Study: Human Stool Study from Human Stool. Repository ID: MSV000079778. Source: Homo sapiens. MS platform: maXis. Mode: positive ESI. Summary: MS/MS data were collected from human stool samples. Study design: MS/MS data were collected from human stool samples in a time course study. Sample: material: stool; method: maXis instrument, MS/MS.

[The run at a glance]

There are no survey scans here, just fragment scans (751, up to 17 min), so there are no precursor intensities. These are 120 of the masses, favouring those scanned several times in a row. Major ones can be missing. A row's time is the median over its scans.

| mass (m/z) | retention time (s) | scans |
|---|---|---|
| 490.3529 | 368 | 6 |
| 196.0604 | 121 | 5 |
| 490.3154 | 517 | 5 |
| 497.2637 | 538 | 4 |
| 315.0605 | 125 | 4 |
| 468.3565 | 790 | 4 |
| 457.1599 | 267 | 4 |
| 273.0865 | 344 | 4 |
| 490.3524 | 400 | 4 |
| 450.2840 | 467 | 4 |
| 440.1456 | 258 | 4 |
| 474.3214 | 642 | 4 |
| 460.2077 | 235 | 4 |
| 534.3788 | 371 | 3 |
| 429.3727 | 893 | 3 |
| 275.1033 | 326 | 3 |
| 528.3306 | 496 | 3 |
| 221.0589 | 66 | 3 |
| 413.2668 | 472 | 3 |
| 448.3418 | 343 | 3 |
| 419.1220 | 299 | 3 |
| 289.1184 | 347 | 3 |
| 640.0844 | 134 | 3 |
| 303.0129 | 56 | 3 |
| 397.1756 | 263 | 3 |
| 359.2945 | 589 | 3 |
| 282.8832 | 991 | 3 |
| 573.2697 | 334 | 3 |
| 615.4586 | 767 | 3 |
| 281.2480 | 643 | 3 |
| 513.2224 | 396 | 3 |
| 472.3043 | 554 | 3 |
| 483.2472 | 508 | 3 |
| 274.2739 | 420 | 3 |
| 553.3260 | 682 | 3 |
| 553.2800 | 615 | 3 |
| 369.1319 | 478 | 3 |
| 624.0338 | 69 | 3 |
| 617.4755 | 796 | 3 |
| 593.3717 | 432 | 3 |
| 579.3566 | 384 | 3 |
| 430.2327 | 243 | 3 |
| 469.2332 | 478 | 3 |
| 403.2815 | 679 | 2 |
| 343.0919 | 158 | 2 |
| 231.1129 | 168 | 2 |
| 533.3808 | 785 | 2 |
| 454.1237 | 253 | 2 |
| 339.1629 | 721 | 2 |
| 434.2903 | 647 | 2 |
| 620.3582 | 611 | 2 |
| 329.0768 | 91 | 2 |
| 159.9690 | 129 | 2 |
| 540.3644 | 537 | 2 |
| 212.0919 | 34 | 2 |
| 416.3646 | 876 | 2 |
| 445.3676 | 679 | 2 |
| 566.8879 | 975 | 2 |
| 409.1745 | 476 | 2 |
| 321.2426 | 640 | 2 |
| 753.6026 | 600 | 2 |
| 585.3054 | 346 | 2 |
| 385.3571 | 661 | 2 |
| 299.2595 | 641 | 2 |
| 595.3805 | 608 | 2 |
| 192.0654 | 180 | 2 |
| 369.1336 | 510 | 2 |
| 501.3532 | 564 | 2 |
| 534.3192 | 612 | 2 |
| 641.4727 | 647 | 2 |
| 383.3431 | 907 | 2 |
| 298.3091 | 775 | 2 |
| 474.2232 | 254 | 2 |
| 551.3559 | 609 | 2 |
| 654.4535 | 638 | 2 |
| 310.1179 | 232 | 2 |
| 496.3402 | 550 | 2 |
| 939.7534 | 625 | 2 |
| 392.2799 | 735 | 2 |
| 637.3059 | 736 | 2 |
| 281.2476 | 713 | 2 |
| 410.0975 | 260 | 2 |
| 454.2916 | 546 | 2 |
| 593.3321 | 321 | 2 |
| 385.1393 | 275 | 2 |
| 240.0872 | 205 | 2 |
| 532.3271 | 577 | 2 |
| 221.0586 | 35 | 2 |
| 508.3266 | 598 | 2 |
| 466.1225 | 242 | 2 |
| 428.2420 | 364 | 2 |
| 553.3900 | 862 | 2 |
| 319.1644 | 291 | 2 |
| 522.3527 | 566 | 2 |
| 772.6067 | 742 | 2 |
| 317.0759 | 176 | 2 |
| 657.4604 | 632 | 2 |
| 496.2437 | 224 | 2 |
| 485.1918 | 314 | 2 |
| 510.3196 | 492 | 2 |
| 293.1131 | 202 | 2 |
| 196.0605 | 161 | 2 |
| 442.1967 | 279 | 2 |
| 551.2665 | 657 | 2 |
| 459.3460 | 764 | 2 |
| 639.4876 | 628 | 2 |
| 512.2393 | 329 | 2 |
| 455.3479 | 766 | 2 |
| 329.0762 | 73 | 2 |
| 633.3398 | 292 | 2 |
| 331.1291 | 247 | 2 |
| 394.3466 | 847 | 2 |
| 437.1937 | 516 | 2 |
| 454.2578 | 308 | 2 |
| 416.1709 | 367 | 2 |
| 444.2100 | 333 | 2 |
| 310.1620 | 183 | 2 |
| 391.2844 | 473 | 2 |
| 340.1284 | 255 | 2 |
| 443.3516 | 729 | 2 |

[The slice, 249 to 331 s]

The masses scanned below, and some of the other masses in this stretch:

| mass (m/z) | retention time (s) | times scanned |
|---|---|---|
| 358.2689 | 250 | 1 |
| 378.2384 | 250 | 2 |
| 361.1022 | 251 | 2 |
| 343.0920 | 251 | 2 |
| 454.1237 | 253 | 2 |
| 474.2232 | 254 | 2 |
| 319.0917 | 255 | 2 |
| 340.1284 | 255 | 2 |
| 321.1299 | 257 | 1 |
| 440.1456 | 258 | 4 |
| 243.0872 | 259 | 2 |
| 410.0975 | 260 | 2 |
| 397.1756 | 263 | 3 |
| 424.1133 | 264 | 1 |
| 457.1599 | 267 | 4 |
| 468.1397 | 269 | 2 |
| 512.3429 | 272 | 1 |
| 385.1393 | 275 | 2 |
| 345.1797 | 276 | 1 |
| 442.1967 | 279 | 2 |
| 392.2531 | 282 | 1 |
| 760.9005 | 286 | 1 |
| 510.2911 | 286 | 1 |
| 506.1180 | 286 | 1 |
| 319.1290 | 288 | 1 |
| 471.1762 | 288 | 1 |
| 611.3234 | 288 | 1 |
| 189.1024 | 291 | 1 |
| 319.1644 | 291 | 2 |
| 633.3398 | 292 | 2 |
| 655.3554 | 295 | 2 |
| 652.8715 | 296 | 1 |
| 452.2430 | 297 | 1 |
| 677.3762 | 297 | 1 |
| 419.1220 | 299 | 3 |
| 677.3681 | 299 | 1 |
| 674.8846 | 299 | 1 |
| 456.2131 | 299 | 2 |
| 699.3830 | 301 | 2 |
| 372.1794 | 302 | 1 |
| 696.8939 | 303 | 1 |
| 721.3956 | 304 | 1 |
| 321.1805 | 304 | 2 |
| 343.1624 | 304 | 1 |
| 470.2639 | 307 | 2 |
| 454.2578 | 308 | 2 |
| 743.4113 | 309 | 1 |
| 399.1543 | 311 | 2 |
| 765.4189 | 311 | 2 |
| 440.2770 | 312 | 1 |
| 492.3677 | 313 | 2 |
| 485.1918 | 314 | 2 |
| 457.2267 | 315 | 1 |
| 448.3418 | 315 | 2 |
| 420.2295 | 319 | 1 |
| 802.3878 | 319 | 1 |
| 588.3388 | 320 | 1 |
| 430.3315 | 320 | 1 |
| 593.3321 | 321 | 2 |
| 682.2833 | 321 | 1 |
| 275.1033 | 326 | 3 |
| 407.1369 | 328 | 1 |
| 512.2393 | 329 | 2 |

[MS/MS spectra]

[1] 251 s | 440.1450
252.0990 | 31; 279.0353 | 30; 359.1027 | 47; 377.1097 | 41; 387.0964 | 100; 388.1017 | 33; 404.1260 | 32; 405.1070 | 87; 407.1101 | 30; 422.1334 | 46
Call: Neutral losses: H2O to 422.1334, H2O + NH3 to 405.1070, 2 H2O to 404.1260. Ion C22H22N3O7+, likely [M+H]+ of C22H21N3O7; structure open. A better scan would help confirm this. Confidence 0.72.

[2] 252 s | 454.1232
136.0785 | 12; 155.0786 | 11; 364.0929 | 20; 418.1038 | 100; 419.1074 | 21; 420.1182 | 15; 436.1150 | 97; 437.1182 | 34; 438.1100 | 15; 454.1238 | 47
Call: Neutral losses: H2O to 436.1150, 2 H2O to 418.1038. Candidate ion formulas, none certain: C22H20N3O8+ 0.26.

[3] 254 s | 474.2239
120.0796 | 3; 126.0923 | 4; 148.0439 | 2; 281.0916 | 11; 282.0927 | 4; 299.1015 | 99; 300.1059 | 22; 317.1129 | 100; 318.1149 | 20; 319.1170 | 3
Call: The ion is C24H32N3O7+. Confidence 0.96.

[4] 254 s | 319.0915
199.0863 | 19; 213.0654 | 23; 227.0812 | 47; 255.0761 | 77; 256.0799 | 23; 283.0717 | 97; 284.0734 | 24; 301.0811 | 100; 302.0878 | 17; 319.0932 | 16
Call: Ion C15H15N2O6+, likely [M+H]+ of C15H14N2O6; structure open. Confidence 0.95.

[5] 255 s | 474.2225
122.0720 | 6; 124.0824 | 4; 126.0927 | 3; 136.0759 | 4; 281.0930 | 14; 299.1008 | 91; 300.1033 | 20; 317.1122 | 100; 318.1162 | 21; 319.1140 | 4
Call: Ion formula probably C24H32N3O7+. Confidence 0.86.

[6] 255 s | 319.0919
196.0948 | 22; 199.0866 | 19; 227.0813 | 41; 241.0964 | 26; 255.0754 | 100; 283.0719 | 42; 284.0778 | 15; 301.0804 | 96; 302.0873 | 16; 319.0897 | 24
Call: Ion C15H15N2O6+, likely [M+H]+ of C15H14N2O6; structure open. Confidence 0.77.

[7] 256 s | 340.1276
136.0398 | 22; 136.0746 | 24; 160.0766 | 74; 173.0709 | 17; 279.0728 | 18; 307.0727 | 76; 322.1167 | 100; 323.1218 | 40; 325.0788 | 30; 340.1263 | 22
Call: Neutral losses: H2O to 322.1167. Ion formula probably C18H18N3O4+. A better scan would help confirm this. Confidence 0.84.

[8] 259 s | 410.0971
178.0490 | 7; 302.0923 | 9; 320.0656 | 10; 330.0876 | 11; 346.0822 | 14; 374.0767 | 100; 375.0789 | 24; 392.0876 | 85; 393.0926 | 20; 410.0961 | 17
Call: Ion C20H16N3O7+, likely [M+H]+ of C20H15N3O7; structure open. Confidence 0.96.

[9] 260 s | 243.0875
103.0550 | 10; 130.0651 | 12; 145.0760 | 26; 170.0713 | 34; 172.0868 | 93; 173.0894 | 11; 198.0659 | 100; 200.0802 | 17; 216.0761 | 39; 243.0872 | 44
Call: Assigned product ions: 216.0761 C11H10N3O2+, 198.0659 C11H8N3O+, 172.0868 C10H10N3+. Level 2: lumichrome | C12H10N4O2 | [M+H]+ | Cc1cc2nc3[nH]c(=O)[nH]c(=O)c3nc2cc1C. Belongs to Organoheterocyclic compounds > Pteridines and derivatives.

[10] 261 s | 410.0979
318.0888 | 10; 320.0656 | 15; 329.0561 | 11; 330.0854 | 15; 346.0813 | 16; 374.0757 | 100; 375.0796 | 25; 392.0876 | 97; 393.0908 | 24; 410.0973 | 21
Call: Ion C20H16N3O7+, likely [M+H]+ of C20H15N3O7; structure open. Confidence 0.93.

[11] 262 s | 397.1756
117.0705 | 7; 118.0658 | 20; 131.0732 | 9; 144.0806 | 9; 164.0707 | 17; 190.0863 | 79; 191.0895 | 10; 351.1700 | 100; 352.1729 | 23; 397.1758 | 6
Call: Formula C22H24N2O5, ion [M+H]+. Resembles Benazeprilat (O=C(O)CN1C(=O)C(NC(CCc2ccccc2)C(=O)O)CCc2ccccc21) but not peak for peak; possibly an isomer. (Organic acids and derivatives > Carboxylic acids and derivatives)

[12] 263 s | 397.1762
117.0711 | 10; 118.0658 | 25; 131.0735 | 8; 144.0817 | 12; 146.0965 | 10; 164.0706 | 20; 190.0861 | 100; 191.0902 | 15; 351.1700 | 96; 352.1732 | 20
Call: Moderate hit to Benazeprilat, O=C(O)CN1C(=O)C(NC(CCc2ccccc2)C(=O)O)CCc2ccccc21; C22H24N2O5 as [M+H]+. The formula is firmer than the structure. Belongs to Organic acids and derivatives / Carboxylic acids and derivatives.

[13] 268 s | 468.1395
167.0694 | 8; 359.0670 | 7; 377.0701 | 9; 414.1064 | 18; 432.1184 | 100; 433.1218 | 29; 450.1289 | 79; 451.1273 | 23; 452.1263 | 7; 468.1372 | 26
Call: Neutral losses: H2O to 450.1289, 2 H2O to 432.1184, 3 H2O to 414.1064. Candidate ion formulas, none certain: C23H22N3O8+ 0.41.

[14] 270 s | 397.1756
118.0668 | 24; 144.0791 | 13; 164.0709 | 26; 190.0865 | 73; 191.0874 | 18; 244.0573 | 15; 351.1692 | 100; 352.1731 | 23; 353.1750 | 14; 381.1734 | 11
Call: Neutral losses: CH2O2 to 351.1692. [M+H]+ of C22H24N2O5; a weak lead is Benazeprilat, O=C(O)CN1C(=O)C(NC(CCc2ccccc2)C(=O)O)CCc2ccccc21 or something close to it. Confidence 0.58. Class: Carboxylic acids and derivatives.

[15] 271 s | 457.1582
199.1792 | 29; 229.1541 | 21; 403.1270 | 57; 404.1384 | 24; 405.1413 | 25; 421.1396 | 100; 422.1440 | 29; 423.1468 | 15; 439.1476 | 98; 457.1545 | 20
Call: Neutral losses: H2O to 439.1476, 2 H2O to 421.1396, 3 H2O to 403.1270.

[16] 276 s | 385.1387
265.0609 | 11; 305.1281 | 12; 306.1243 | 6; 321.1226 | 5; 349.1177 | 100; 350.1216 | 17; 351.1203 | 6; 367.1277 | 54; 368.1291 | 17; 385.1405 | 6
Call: Neutral losses: H2O to 367.1277, 2 H2O to 349.1177.

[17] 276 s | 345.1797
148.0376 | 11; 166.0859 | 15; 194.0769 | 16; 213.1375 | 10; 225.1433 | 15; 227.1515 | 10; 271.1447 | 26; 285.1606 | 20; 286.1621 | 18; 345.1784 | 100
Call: Neutral losses: C2H4O2 to 285.1606, C5H8O4 to 213.1375. The ion is C19H25N2O4+. A better scan would help confirm this.

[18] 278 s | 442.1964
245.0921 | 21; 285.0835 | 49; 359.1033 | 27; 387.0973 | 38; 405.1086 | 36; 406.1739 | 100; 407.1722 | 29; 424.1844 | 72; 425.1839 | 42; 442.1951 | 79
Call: Neutral losses: H2O to 424.1844, 2 H2O to 406.1739. Ion C23H28N3O6+, likely [M+H]+ of C23H27N3O6; structure open. A better scan would help confirm this. Confidence 0.81.

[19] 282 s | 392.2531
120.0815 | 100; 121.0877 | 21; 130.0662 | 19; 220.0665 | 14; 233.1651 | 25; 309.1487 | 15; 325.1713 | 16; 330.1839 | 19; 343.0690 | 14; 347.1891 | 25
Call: The ion is C21H34N3O4+. A better scan would help confirm this.

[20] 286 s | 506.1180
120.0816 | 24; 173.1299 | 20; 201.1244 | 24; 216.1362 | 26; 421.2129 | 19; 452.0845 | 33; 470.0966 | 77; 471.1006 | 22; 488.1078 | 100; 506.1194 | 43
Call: Neutral losses: H2O to 488.1078, 2 H2O to 470.0966, 3 H2O to 452.0845.

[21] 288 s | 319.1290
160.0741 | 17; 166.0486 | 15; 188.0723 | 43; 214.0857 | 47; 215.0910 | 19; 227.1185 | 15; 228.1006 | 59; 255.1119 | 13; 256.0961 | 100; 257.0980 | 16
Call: Neutral losses: CH2O2 + H2O to 255.1119. Ion formula probably C16H19N2O5+. A better scan would help confirm this. Confidence 0.77.

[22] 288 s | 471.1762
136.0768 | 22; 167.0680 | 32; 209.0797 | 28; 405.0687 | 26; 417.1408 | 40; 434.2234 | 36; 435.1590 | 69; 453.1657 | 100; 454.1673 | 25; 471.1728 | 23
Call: Neutral losses: H2O to 453.1657, 2 H2O to 435.1590.

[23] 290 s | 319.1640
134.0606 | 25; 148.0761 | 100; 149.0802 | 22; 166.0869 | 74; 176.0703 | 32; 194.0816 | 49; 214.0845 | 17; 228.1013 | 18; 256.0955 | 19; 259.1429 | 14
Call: Neutral losses: C2H4O2 to 259.1429, C3H9NO2 to 228.1013. Ion C17H23N2O4+, likely [M+H]+ of C17H22N2O4; structure open. A better scan would help confirm this. Confidence 0.81.

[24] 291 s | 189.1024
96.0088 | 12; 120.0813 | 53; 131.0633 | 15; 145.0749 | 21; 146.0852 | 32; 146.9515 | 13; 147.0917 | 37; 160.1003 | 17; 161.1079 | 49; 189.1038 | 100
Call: Neutral losses: CO to 161.1079, C2H2O to 147.0917. Peaks explained: 161.1079 C10H13N2+, 147.0917 C9H11N2+, 145.0749 C9H9N2+, 120.0813 C8H10N+. Ion C11H13N2O+, likely [M+H]+ of C11H12N2O; structure open.

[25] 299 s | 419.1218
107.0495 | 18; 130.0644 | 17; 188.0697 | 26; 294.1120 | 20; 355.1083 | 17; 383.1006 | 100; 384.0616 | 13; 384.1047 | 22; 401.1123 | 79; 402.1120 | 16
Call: Neutral losses: H2O to 401.1123, 2 H2O to 383.1006, CH2O2 + H2O to 355.1083. Ion C23H19N2O6+, likely [M+H]+ of C23H18N2O6; structure open. A better scan would help confirm this. Confidence 0.80.

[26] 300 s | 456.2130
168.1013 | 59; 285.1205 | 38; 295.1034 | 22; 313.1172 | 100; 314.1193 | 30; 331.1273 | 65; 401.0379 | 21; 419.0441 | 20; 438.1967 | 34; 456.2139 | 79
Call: Ion C24H30N3O6+, likely [M+H]+ of C24H29N3O6; structure open. A better scan would help confirm this. Confidence 0.84.

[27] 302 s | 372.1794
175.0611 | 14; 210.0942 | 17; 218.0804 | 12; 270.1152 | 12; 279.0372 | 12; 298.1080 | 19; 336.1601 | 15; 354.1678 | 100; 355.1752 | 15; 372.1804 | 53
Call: Neutral losses: H2O to 354.1678, 2 H2O to 336.1601. Fragment formulas: 354.1678 C21H24NO4+, 336.1601 C21H22NO3+, 298.1080 C17H16NO4+, 210.0942 C14H12NO+. Ion formula probably C21H26NO5+. Confidence 0.59.
Chance of each structure for C21H25NO5 [M+H]+:
- O=C1CCC2(O)C3Cc4ccc(O)c5c4C2(CCN3CC2CCCO2)C1O5 (21%)
- Corynoxidine, COc1cc2c(cc1OC)C1Cc3ccc(OC)c(OC)c3C[N+]1([O-])CC2 (3%)
- something else (76%)

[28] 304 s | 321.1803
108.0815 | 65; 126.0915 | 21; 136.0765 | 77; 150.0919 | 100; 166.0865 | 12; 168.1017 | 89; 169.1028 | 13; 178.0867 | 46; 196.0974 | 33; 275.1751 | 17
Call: Neutral losses: CH2O2 to 275.1751. Ion C17H25N2O4+, likely [M+H]+ of C17H24N2O4; structure open. Confidence 0.88.

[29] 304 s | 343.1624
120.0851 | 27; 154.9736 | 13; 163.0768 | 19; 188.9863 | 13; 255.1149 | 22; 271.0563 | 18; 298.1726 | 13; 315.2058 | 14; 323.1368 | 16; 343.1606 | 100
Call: Appears at about the same time as scan 28, and the two masses fit one molecule, C17H24N2O4, as [M+H]+ there and [M+Na]+ here. So this ion is probably C17H24N2NaO4+.

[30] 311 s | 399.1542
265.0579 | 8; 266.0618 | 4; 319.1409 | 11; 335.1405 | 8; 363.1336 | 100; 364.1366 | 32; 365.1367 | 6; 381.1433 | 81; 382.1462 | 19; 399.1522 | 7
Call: Neutral losses: H2O to 381.1433, 2 H2O to 363.1336. Fragment formulas: 381.1433 C21H21N2O5+, 363.1336 C21H19N2O4+, 335.1405 C20H19N2O3+. Ion C21H23N2O6+, likely [M+H]+ of C21H22N2O6; structure open. Confidence 0.77.

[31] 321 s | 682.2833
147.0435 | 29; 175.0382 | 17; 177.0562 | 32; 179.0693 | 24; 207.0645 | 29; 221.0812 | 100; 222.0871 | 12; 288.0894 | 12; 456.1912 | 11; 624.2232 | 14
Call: Candidate ion formulas, none certain: C36H44NO12+ 0.10.

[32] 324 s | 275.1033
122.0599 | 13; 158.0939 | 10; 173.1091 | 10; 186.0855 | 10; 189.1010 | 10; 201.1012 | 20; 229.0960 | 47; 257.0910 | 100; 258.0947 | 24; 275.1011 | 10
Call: Assigned ions: 257.0910 C14H13N2O3+, 229.0960 C13H13N2O2+. Ion C14H15N2O4+, likely [M+H]+ of C14H14N2O4; structure open. Confidence 0.93. Class: Pyridines and derivatives.

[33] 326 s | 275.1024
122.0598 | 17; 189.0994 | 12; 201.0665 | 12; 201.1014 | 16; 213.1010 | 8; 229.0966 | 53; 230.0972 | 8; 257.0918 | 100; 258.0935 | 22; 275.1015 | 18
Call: Fragment formulas: 257.0918 C14H13N2O3+, 229.0966 C13H13N2O2+, 122.0598 C7H8NO+. Ion C14H15N2O4+, likely [M+H]+ of C14H14N2O4; structure open. Confidence 0.93. Class: Pyridines and derivatives.

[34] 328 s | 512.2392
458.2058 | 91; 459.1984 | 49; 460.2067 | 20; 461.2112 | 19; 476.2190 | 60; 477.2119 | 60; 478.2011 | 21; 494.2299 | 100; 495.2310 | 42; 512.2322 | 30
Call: Neutral losses: H2O to 494.2299, 2 H2O to 476.2190, 3 H2O to 458.2058.

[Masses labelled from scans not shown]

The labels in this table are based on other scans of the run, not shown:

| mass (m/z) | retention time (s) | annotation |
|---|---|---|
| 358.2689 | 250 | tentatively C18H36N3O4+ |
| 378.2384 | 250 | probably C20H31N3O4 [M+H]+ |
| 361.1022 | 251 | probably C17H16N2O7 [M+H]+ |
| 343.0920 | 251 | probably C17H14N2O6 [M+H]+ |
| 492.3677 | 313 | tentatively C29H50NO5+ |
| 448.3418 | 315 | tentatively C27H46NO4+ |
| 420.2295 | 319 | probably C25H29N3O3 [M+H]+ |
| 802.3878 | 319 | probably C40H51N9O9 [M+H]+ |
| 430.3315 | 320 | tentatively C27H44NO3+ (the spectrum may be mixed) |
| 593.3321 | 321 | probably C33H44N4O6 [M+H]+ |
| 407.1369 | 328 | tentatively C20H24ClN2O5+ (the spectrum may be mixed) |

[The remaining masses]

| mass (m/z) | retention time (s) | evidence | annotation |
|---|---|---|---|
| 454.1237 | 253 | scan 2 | unknown |
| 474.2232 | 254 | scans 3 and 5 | C24H32N3O7+ |
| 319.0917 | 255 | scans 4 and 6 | probably C15H14N2O6 [M+H]+ |
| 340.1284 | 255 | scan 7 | tentatively C18H18N3O4+ |
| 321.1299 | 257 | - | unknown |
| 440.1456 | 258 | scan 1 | probably C22H21N3O7 [M+H]+ |
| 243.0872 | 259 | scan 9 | putatively lumichrome, C12H10N4O2 [M+H]+ |
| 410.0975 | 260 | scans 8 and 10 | probably C20H15N3O7 [M+H]+ |
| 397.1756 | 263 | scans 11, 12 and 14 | tentatively Benazeprilat or an isomer, C22H24N2O5 [M+H]+ |
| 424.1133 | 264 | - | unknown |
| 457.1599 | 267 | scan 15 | unknown |
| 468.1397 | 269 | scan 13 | unknown |
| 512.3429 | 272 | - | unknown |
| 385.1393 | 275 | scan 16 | unknown |
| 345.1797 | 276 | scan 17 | probably C19H25N2O4+ |
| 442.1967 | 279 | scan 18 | probably C23H27N3O6 [M+H]+ |
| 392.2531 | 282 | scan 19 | probably C21H34N3O4+ |
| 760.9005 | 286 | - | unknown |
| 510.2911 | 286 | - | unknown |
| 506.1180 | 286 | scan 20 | unknown |
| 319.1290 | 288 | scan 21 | tentatively C16H19N2O5+ |
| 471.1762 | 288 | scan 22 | unknown |
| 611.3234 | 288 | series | probably a PEG-type polymer or detergent, one of a series with steps of C2H4O |
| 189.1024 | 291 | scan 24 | probably C11H12N2O [M+H]+ |
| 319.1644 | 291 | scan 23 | probably C17H22N2O4 [M+H]+ |
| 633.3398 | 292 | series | probably a PEG-type polymer or detergent, one of a series with steps of C2H4O |
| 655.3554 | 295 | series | probably a PEG-type polymer or detergent, one of a series with steps of C2H4O |
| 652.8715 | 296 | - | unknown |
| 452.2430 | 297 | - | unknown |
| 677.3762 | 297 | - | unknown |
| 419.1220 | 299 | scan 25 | probably C23H18N2O6 [M+H]+ |
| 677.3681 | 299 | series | probably a PEG-type polymer or detergent, one of a series with steps of C2H4O |
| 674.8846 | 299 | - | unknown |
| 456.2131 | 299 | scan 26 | probably C24H29N3O6 [M+H]+ |
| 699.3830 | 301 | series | probably a PEG-type polymer or detergent, one of a series with steps of C2H4O |
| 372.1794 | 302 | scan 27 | tentatively C21H26NO5+ |
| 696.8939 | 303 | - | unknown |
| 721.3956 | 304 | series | probably a PEG-type polymer or detergent, one of a series with steps of C2H4O |
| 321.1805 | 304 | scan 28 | probably C17H24N2O4 [M+H]+ |
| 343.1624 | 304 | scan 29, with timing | probably [M+Na]+ of the molecule that gives 321.1805 (C17H24N2O4) |
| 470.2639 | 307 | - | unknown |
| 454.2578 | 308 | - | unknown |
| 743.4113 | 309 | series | probably a PEG-type polymer or detergent, one of a series with steps of C2H4O |
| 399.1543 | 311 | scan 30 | probably C21H22N2O6 [M+H]+ |
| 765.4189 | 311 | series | probably a PEG-type polymer or detergent, one of a series with steps of C2H4O |
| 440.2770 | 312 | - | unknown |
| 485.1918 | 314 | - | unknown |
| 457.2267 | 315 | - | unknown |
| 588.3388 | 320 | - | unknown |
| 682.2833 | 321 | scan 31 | unknown |
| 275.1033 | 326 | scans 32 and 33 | probably C14H14N2O4 [M+H]+ |
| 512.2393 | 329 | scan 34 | unknown |

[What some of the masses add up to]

- At 304 s, 2 masses probably come from one molecule, C17H24N2O4: 321.1805 [M+H]+ and 343.1624 [M+Na]+.